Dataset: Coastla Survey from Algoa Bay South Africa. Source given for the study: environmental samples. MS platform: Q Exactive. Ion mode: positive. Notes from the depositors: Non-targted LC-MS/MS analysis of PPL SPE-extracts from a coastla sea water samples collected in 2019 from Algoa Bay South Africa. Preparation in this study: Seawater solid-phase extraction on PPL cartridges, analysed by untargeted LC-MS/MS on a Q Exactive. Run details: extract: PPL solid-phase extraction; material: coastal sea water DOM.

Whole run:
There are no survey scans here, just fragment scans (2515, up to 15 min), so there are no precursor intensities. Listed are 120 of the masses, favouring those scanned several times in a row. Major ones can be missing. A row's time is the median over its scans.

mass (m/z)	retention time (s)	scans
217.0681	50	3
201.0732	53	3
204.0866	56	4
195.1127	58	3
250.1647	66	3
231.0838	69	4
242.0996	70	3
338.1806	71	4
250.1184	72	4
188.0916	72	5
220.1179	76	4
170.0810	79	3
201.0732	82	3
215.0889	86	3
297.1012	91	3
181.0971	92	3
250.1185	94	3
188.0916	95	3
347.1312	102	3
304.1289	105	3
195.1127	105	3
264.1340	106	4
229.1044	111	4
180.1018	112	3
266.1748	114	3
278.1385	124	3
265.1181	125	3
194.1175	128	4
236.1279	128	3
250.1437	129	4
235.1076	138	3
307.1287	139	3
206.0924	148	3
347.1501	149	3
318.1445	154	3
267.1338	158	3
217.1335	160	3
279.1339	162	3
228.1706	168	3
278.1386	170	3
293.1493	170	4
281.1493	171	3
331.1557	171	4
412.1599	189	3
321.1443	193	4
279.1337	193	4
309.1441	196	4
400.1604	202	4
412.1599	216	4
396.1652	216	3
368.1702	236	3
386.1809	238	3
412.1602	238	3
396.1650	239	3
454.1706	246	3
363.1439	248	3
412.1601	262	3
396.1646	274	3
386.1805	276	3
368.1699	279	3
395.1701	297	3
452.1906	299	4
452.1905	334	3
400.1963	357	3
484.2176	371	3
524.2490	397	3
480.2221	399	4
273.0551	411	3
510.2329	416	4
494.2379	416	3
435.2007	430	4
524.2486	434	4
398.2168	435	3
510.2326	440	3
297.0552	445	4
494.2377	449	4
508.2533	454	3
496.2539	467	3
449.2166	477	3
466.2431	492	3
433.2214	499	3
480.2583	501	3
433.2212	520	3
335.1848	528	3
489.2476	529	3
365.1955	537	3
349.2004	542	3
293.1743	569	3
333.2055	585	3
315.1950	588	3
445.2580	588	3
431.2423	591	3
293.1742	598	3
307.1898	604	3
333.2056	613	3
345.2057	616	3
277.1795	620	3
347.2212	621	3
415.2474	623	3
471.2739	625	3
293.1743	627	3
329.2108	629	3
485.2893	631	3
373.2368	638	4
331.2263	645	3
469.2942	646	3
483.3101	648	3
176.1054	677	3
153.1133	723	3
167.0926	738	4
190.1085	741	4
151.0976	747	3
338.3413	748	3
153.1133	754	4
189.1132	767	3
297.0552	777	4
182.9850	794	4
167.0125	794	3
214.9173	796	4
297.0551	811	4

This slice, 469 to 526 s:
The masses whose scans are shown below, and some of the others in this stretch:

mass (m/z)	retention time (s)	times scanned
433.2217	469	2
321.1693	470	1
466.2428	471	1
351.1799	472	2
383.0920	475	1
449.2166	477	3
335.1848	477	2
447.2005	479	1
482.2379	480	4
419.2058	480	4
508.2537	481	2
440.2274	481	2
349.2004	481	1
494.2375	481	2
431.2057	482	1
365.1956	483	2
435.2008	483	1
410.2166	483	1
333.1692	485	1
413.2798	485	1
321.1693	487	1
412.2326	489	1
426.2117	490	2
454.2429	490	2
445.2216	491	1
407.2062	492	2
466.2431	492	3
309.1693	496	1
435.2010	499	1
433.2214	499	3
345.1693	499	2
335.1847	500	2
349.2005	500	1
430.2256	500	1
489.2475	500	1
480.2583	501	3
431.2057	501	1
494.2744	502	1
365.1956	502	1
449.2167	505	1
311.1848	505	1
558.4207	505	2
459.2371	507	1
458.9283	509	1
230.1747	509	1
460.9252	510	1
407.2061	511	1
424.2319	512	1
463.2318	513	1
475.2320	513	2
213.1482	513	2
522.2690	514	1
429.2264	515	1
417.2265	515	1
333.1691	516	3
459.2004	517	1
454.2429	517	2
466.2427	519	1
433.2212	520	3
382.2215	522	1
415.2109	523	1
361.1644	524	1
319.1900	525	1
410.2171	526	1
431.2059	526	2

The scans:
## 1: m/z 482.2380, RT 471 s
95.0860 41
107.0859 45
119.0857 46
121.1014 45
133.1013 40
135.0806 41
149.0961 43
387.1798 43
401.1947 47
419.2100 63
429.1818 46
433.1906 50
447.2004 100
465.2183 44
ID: Likely formula C24H32O9 ([M+NH4]+, ion C24H36NO9+). Estimated probability 0.96.
Peak assignments:
  m/z 95.0860 C7H11+
  m/z 107.0859 C8H11+
  m/z 119.0857 C9H11+
  m/z 387.1798 C22H27O6+

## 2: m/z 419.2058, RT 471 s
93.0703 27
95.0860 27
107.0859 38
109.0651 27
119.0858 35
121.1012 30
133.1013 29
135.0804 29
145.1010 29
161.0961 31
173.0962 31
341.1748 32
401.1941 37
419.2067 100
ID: Composition C23H31O7+; not identified further. Estimated probability 1.00.
Peak assignments:
  m/z 93.0703 C7H9+
  m/z 95.0860 C7H11+
  m/z 107.0859 C8H11+
  m/z 109.0651 C7H9O+
  m/z 119.0858 C9H11+
  m/z 341.1748 C21H25O4+ (C2H6O3 lost)
  m/z 419.2067 precursor

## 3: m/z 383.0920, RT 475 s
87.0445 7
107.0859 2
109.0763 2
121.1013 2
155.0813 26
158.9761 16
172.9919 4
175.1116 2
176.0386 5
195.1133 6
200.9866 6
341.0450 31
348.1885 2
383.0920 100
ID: Likely formula C18H20Cl2N2O3 ([M+H]+, ion C18H21Cl2N2O3+). Estimated probability 0.90.
Peak assignments:
  m/z 87.0445 C4H7O2+
  m/z 107.0859 C8H11+
  m/z 109.0763 C6H9N2+
  m/z 155.0813 C7H11N2O2+
  m/z 158.9761 C7H5Cl2+
  m/z 172.9919 C8H7Cl2+
  m/z 175.1116 C12H15O+
  m/z 176.0386 C11H9Cl+•
  m/z 195.1133 C10H15N2O2+
  m/z 200.9866 C9H7Cl2O+
  m/z 341.0450 C15H15Cl2N2O3+ (C3H6 lost)
  m/z 383.0920 precursor

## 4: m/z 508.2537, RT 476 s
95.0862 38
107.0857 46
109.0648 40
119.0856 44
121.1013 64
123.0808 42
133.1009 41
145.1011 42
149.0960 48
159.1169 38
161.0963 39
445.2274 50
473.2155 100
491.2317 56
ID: Likely formula C26H34O9 ([M+NH4]+, ion C26H38NO9+). Estimated probability 0.97.
Peak assignments:
  m/z 95.0862 C7H11+
  m/z 107.0857 C8H11+
  m/z 109.0648 C7H9O+
  m/z 119.0856 C9H11+

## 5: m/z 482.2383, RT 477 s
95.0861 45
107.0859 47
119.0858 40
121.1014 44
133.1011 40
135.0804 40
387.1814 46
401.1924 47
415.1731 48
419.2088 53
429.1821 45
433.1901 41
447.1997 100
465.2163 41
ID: Likely formula C24H32O9 ([M+NH4]+, ion C24H36NO9+). Estimated probability 0.97.
Peak assignments:
  m/z 95.0861 C7H11+
  m/z 107.0859 C8H11+
  m/z 119.0858 C9H11+
  m/z 387.1814 C22H27O6+
  m/z 419.2088 C23H31O7+ (CH5NO2 lost)

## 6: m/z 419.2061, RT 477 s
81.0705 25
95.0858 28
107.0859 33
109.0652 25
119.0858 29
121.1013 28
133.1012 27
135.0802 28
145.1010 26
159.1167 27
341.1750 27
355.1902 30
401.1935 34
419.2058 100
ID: Composition C23H31O7+; not identified further. Estimated probability 1.00.
Peak assignments:
  m/z 81.0705 C6H9+
  m/z 95.0858 C7H11+
  m/z 107.0859 C8H11+
  m/z 109.0652 C7H9O+
  m/z 119.0858 C9H11+
  m/z 341.1750 C21H25O4+ (C2H6O3 lost)
  m/z 355.1902 C22H27O4+ (CH2O2 + H2O lost)
  m/z 419.2058 precursor

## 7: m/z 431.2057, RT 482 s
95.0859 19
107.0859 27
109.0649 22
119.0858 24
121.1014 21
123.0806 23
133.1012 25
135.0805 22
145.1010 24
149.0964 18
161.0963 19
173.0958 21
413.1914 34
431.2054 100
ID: Likely formula C24H30O7 ([M+H]+, ion C24H31O7+). Estimated probability 0.85.
Peak assignments:
  m/z 95.0859 C7H11+
  m/z 107.0859 C8H11+
  m/z 109.0649 C7H9O+
  m/z 119.0858 C9H11+
  m/z 431.2054 precursor

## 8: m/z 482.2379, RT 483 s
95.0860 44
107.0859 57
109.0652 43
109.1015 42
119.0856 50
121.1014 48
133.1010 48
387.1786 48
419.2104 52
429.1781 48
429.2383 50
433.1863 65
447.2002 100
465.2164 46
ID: Composition C24H36NO9+; not identified further. Estimated probability 1.00.
Peak assignments:
  m/z 95.0860 C7H11+
  m/z 107.0859 C8H11+
  m/z 109.0652 C7H9O+
  m/z 109.1015 C8H13+
  m/z 119.0856 C9H11+
  m/z 429.2383 C21H35NO8+•
  m/z 433.1863 C23H29O8+

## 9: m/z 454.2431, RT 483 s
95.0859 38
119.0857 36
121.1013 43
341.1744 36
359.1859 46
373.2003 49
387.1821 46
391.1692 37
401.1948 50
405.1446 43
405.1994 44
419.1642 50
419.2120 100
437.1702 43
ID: Likely formula C23H32O8 ([M+NH4]+, ion C23H36NO8+). Estimated probability 0.93.
Peak assignments:
  m/z 95.0859 C7H11+
  m/z 119.0857 C9H11+
  m/z 341.1744 C21H25O4+
  m/z 359.1859 C21H27O5+
  m/z 373.2003 C22H29O5+
  m/z 387.1821 C22H27O6+

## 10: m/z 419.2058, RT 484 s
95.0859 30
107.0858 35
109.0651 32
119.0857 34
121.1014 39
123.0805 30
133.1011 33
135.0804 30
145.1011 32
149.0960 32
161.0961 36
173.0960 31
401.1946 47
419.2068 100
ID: Composition C23H31O7+; not identified further. Estimated probability 1.00.
Peak assignments:
  m/z 95.0859 C7H11+
  m/z 107.0858 C8H11+
  m/z 109.0651 C7H9O+
  m/z 119.0857 C9H11+
  m/z 419.2068 precursor

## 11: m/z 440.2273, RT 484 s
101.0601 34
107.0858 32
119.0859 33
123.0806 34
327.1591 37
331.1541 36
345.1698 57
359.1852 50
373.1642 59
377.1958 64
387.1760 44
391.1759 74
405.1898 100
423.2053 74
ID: Likely formula C22H30O8 ([M+NH4]+, ion C22H34NO8+). Estimated probability 0.96.
Peak assignments:
  m/z 101.0601 C5H9O2+
  m/z 107.0858 C8H11+
  m/z 119.0859 C9H11+
  m/z 327.1591 C20H23O4+
  m/z 331.1541 C19H23O5+
  m/z 345.1698 C20H25O5+
  m/z 359.1852 C21H27O5+
  m/z 373.1642 C21H25O6+
  m/z 377.1958 C21H29O6+ (CH5NO2 lost)
  m/z 391.1759 C21H27O7+

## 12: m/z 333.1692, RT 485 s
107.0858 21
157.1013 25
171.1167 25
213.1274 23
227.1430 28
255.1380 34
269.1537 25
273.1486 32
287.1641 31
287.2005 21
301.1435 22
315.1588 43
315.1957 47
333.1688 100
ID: Composition C19H25O5+; not identified further. Estimated probability 1.00.
Peak assignments:
  m/z 107.0858 C8H11+
  m/z 171.1167 C13H15+
  m/z 213.1274 C15H17O+
  m/z 227.1430 C16H19O+
  m/z 255.1380 C17H19O2+ (C2H6O3 lost)
  m/z 269.1537 C18H21O2+ (CH2O2 + H2O lost)
  m/z 273.1486 C17H21O3+ (C2H4O2 lost)
  m/z 287.1641 C18H23O3+ (CH2O2 lost)
  m/z 301.1435 C18H21O4+ (CH4O lost)
  m/z 315.1588 C19H23O4+ (H2O lost)
  m/z 333.1688 precursor

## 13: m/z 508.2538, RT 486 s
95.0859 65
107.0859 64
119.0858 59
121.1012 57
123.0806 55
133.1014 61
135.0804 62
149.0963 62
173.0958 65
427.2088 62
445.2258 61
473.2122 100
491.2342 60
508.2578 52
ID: Likely formula C26H34O9 ([M+NH4]+, ion C26H38NO9+). Estimated probability 0.98.
Peak assignments:
  m/z 95.0859 C7H11+
  m/z 107.0859 C8H11+
  m/z 119.0858 C9H11+
  m/z 508.2578 precursor

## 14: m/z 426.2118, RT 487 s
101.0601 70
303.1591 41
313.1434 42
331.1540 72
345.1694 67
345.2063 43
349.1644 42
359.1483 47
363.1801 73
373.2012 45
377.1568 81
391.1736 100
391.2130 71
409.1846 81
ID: Likely formula C21H28O8 ([M+NH4]+, ion C21H32NO8+). Estimated probability 0.96.
Peak assignments:
  m/z 101.0601 C5H9O2+
  m/z 303.1591 C18H23O4+
  m/z 313.1434 C19H21O4+
  m/z 331.1540 C19H23O5+
  m/z 345.1694 C20H25O5+
  m/z 349.1644 C19H25O6+ (C2H7NO2 lost)
  m/z 363.1801 C20H27O6+ (CH5NO2 lost)

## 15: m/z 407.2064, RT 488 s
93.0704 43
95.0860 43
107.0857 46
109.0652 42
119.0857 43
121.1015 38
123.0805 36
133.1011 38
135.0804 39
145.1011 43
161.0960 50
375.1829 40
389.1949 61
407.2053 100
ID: Likely formula C22H30O7 ([M+H]+, ion C22H31O7+). Estimated probability 0.87.
Peak assignments:
  m/z 93.0704 C7H9+
  m/z 95.0860 C7H11+
  m/z 107.0857 C8H11+
  m/z 109.0652 C7H9O+
  m/z 119.0857 C9H11+
  m/z 407.2053 precursor

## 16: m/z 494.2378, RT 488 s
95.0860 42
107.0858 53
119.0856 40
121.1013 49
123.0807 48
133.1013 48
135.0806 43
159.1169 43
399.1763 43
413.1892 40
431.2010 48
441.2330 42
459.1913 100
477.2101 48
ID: Likely formula C25H32O9 ([M+NH4]+, ion C25H36NO9+). Estimated probability 0.93.
Peak assignments:
  m/z 95.0860 C7H11+
  m/z 107.0858 C8H11+
  m/z 119.0856 C9H11+

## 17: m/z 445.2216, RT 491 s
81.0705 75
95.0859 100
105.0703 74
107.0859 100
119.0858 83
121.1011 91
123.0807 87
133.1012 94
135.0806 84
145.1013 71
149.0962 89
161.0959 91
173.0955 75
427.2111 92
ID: Composition C25H33O7+; not identified further. Estimated probability 1.00.
Peak assignments:
  m/z 81.0705 C6H9+
  m/z 95.0859 C7H11+
  m/z 105.0703 C8H9+
  m/z 107.0859 C8H11+
  m/z 119.0858 C9H11+
  m/z 427.2111 C25H31O6+ (H2O lost)

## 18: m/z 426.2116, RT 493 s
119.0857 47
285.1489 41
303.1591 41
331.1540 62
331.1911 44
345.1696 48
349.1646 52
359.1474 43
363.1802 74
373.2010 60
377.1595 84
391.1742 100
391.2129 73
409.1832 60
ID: Likely formula C21H28O8 ([M+NH4]+, ion C21H32NO8+). Estimated probability 0.95.
Peak assignments:
  m/z 119.0857 C9H11+
  m/z 285.1489 C18H21O3+
  m/z 303.1591 C18H23O4+
  m/z 331.1540 C19H23O5+
  m/z 331.1911 C20H27O4+ (CH5NO4 lost)
  m/z 345.1696 C20H25O5+
  m/z 349.1646 C19H25O6+ (C2H7NO2 lost)
  m/z 363.1802 C20H27O6+ (CH5NO2 lost)
  m/z 377.1595 C20H25O7+

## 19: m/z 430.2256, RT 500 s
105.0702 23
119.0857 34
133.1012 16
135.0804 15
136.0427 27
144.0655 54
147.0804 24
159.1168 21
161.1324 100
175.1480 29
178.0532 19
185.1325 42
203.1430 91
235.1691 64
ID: Tentative formulas, best first: C21H36NO6S+, score 0.84. Under C21H36NO6S+: assigned product ions: 235.1691 C15H23O2+, 203.1430 C14H19O+, 185.1325 C14H17+, 178.0532 C6H12NO3S+, 175.1480 C13H19+, 161.1324 C12H17+, 147.0804 C10H11O+, 144.0655 C6H10NO3+, 136.0427 C4H10NO2S+, 119.0857 C9H11+, 105.0702 C8H9+. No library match.

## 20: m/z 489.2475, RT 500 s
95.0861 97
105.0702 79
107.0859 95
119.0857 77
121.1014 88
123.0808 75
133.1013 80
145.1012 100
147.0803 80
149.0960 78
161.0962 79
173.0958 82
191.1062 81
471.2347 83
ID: Composition C27H37O8+; not identified further. Estimated probability 0.95.
Peak assignments:
  m/z 95.0861 C7H11+
  m/z 105.0702 C8H9+
  m/z 107.0859 C8H11+
  m/z 119.0857 C9H11+
  m/z 147.0803 C10H11O+
  m/z 191.1062 C12H15O2+

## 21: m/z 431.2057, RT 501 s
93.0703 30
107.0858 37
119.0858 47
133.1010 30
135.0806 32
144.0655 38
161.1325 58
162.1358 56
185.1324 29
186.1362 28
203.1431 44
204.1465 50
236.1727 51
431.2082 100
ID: Composition C24H31O7+; not identified further. Estimated probability 0.98.
Peak assignments:
  m/z 93.0703 C7H9+
  m/z 107.0858 C8H11+
  m/z 119.0858 C9H11+
  m/z 161.1325 C12H17+
  m/z 185.1324 C14H17+
  m/z 203.1431 C14H19O+
  m/z 431.2082 precursor

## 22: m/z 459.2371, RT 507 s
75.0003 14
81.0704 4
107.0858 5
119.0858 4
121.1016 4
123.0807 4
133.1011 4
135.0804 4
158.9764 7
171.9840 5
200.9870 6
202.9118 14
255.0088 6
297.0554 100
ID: Best ion formula, uncertain: C26H35O7+. This scan alone may not settle the call. Much of the strong signal is not assigned to this ion.

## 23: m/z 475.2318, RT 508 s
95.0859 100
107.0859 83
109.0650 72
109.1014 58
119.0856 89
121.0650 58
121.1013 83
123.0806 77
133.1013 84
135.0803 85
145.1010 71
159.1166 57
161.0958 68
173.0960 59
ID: Composition C26H35O8+; not identified further. Estimated probability 1.00.
Peak assignments:
  m/z 95.0859 C7H11+
  m/z 107.0859 C8H11+
  m/z 109.0650 C7H9O+
  m/z 109.1014 C8H13+
  m/z 119.0856 C9H11+
  m/z 121.0650 C8H9O+

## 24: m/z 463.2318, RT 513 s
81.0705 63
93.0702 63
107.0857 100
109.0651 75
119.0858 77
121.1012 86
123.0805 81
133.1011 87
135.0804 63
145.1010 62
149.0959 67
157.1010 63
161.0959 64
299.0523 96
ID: Best ion formula, uncertain: C25H35O8+. Estimated probability 0.81.
Peak assignments:
  m/z 81.0705 C6H9+
  m/z 93.0702 C7H9+
  m/z 107.0857 C8H11+
  m/z 109.0651 C7H9O+
  m/z 119.0858 C9H11+

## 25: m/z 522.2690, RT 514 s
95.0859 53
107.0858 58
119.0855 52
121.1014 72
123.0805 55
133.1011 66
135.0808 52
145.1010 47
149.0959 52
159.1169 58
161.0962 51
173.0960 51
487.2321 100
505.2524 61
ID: Likely formula C27H36O9 ([M+NH4]+, ion C27H40NO9+). Estimated probability 0.94.
Peak assignments:
  m/z 95.0859 C7H11+
  m/z 107.0858 C8H11+
  m/z 119.0855 C9H11+
  m/z 487.2321 C27H35O8+ (H2O + NH3 lost)

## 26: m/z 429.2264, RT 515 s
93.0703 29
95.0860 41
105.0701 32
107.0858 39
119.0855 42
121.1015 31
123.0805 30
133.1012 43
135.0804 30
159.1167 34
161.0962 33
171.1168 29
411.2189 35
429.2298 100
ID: Composition C25H33O6+; not identified further. Estimated probability 0.99.
Peak assignments:
  m/z 93.0703 C7H9+
  m/z 95.0860 C7H11+
  m/z 105.0701 C8H9+
  m/z 107.0858 C8H11+
  m/z 119.0855 C9H11+
  m/z 171.1168 C13H15+
  m/z 411.2189 C25H31O5+ (H2O lost)
  m/z 429.2298 precursor

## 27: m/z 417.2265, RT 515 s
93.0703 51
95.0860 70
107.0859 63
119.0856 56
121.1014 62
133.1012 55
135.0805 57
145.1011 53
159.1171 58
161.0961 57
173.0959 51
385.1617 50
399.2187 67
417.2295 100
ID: Composition C24H33O6+; not identified further. Estimated probability 1.00.
Peak assignments:
  m/z 93.0703 C7H9+
  m/z 95.0860 C7H11+
  m/z 107.0859 C8H11+
  m/z 119.0856 C9H11+
  m/z 399.2187 C24H31O5+ (H2O lost)
  m/z 417.2295 precursor

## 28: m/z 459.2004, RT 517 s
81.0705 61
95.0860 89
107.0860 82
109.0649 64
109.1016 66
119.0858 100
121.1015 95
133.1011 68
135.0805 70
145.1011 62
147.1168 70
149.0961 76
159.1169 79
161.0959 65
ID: Composition C23H32NaO8+; not identified further. Another ion of the same compound would help confirm this. Estimated probability 0.92.
Peak assignments:
  m/z 81.0705 C6H9+
  m/z 95.0860 C7H11+
  m/z 107.0860 C8H11+
  m/z 109.0649 C7H9O+
  m/z 109.1016 C8H13+
  m/z 119.0858 C9H11+
  m/z 147.1168 C11H15+

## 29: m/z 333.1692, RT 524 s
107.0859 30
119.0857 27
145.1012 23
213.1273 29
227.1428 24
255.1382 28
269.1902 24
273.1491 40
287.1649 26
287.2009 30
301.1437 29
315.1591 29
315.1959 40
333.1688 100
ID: Composition C19H25O5+; not identified further. Estimated probability 1.00.
Peak assignments:
  m/z 107.0859 C8H11+
  m/z 119.0857 C9H11+
  m/z 213.1273 C15H17O+
  m/z 227.1428 C16H19O+
  m/z 255.1382 C17H19O2+ (C2H6O3 lost)
  m/z 273.1491 C17H21O3+ (C2H4O2 lost)
  m/z 287.1649 C18H23O3+ (CH2O2 lost)
  m/z 301.1437 C18H21O4+ (CH4O lost)
  m/z 315.1591 C19H23O4+ (H2O lost)
  m/z 333.1688 precursor

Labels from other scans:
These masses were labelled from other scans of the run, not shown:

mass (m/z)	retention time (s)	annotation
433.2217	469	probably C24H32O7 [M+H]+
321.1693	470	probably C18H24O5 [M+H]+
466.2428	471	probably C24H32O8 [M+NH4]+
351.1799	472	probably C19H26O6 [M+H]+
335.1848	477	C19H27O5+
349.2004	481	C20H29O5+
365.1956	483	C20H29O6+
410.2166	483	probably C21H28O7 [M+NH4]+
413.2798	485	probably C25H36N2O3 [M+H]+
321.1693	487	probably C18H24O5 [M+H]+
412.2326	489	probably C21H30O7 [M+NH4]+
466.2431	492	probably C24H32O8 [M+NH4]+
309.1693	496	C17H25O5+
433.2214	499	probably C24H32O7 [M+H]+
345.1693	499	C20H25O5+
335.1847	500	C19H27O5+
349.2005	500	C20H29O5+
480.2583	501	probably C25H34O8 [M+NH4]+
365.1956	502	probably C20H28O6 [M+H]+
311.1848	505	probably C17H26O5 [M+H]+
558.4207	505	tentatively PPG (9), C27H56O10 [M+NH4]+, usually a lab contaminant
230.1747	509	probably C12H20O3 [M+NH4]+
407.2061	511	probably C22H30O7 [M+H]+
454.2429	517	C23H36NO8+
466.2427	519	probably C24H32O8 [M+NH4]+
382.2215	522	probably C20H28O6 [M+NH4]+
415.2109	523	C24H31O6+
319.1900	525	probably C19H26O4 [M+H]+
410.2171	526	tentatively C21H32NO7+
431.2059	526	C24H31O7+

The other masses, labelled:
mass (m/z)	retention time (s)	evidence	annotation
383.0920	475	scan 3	probably C18H20Cl2N2O3 [M+H]+
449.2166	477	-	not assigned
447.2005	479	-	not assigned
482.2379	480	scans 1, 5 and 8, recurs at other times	probably C24H32O9 [M+NH4]+ (perhaps background, or a peak's tail)
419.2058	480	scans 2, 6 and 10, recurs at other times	C23H31O7+ (perhaps background, or a peak's tail)
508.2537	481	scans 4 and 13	probably C26H34O9 [M+NH4]+
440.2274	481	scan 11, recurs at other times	probably C22H30O8 [M+NH4]+ (perhaps background, or a peak's tail)
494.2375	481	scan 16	probably C25H32O9 [M+NH4]+
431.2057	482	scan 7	probably C24H30O7 [M+H]+
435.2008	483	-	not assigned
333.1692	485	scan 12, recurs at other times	C19H25O5+ (perhaps background, or a peak's tail)
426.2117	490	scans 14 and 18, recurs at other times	probably C21H28O8 [M+NH4]+ (perhaps background, or a peak's tail)
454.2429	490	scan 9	probably C23H32O8 [M+NH4]+
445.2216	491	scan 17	C25H33O7+
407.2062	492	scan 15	probably C22H30O7 [M+H]+
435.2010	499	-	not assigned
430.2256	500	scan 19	not assigned
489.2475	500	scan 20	C27H37O8+
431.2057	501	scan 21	C24H31O7+
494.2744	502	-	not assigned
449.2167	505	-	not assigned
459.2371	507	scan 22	tentatively C26H35O7+ (the spectrum may be mixed)
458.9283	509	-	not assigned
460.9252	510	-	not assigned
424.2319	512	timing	probably [M+NH4]+ of the molecule that gives 407.2061 (C22H30O7)
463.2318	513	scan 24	tentatively C25H35O8+
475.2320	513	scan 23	C26H35O8+
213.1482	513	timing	probably [M+H]+ of the molecule that gives 230.1747 (C12H20O3)
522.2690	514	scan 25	probably C27H36O9 [M+NH4]+
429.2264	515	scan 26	C25H33O6+
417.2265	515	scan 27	C24H33O6+
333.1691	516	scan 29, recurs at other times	C19H25O5+ (perhaps background, or a peak's tail)
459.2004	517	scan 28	probably C23H32NaO8+
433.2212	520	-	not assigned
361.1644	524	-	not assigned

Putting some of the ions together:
- At 509 s, 2 masses probably come from one molecule, C12H20O3: 230.1747 [M+NH4]+ and 213.1482 [M+H]+.
- At 511 s, 2 masses probably come from one molecule, C22H30O7: 407.2061 [M+H]+ and 424.2319 [M+NH4]+.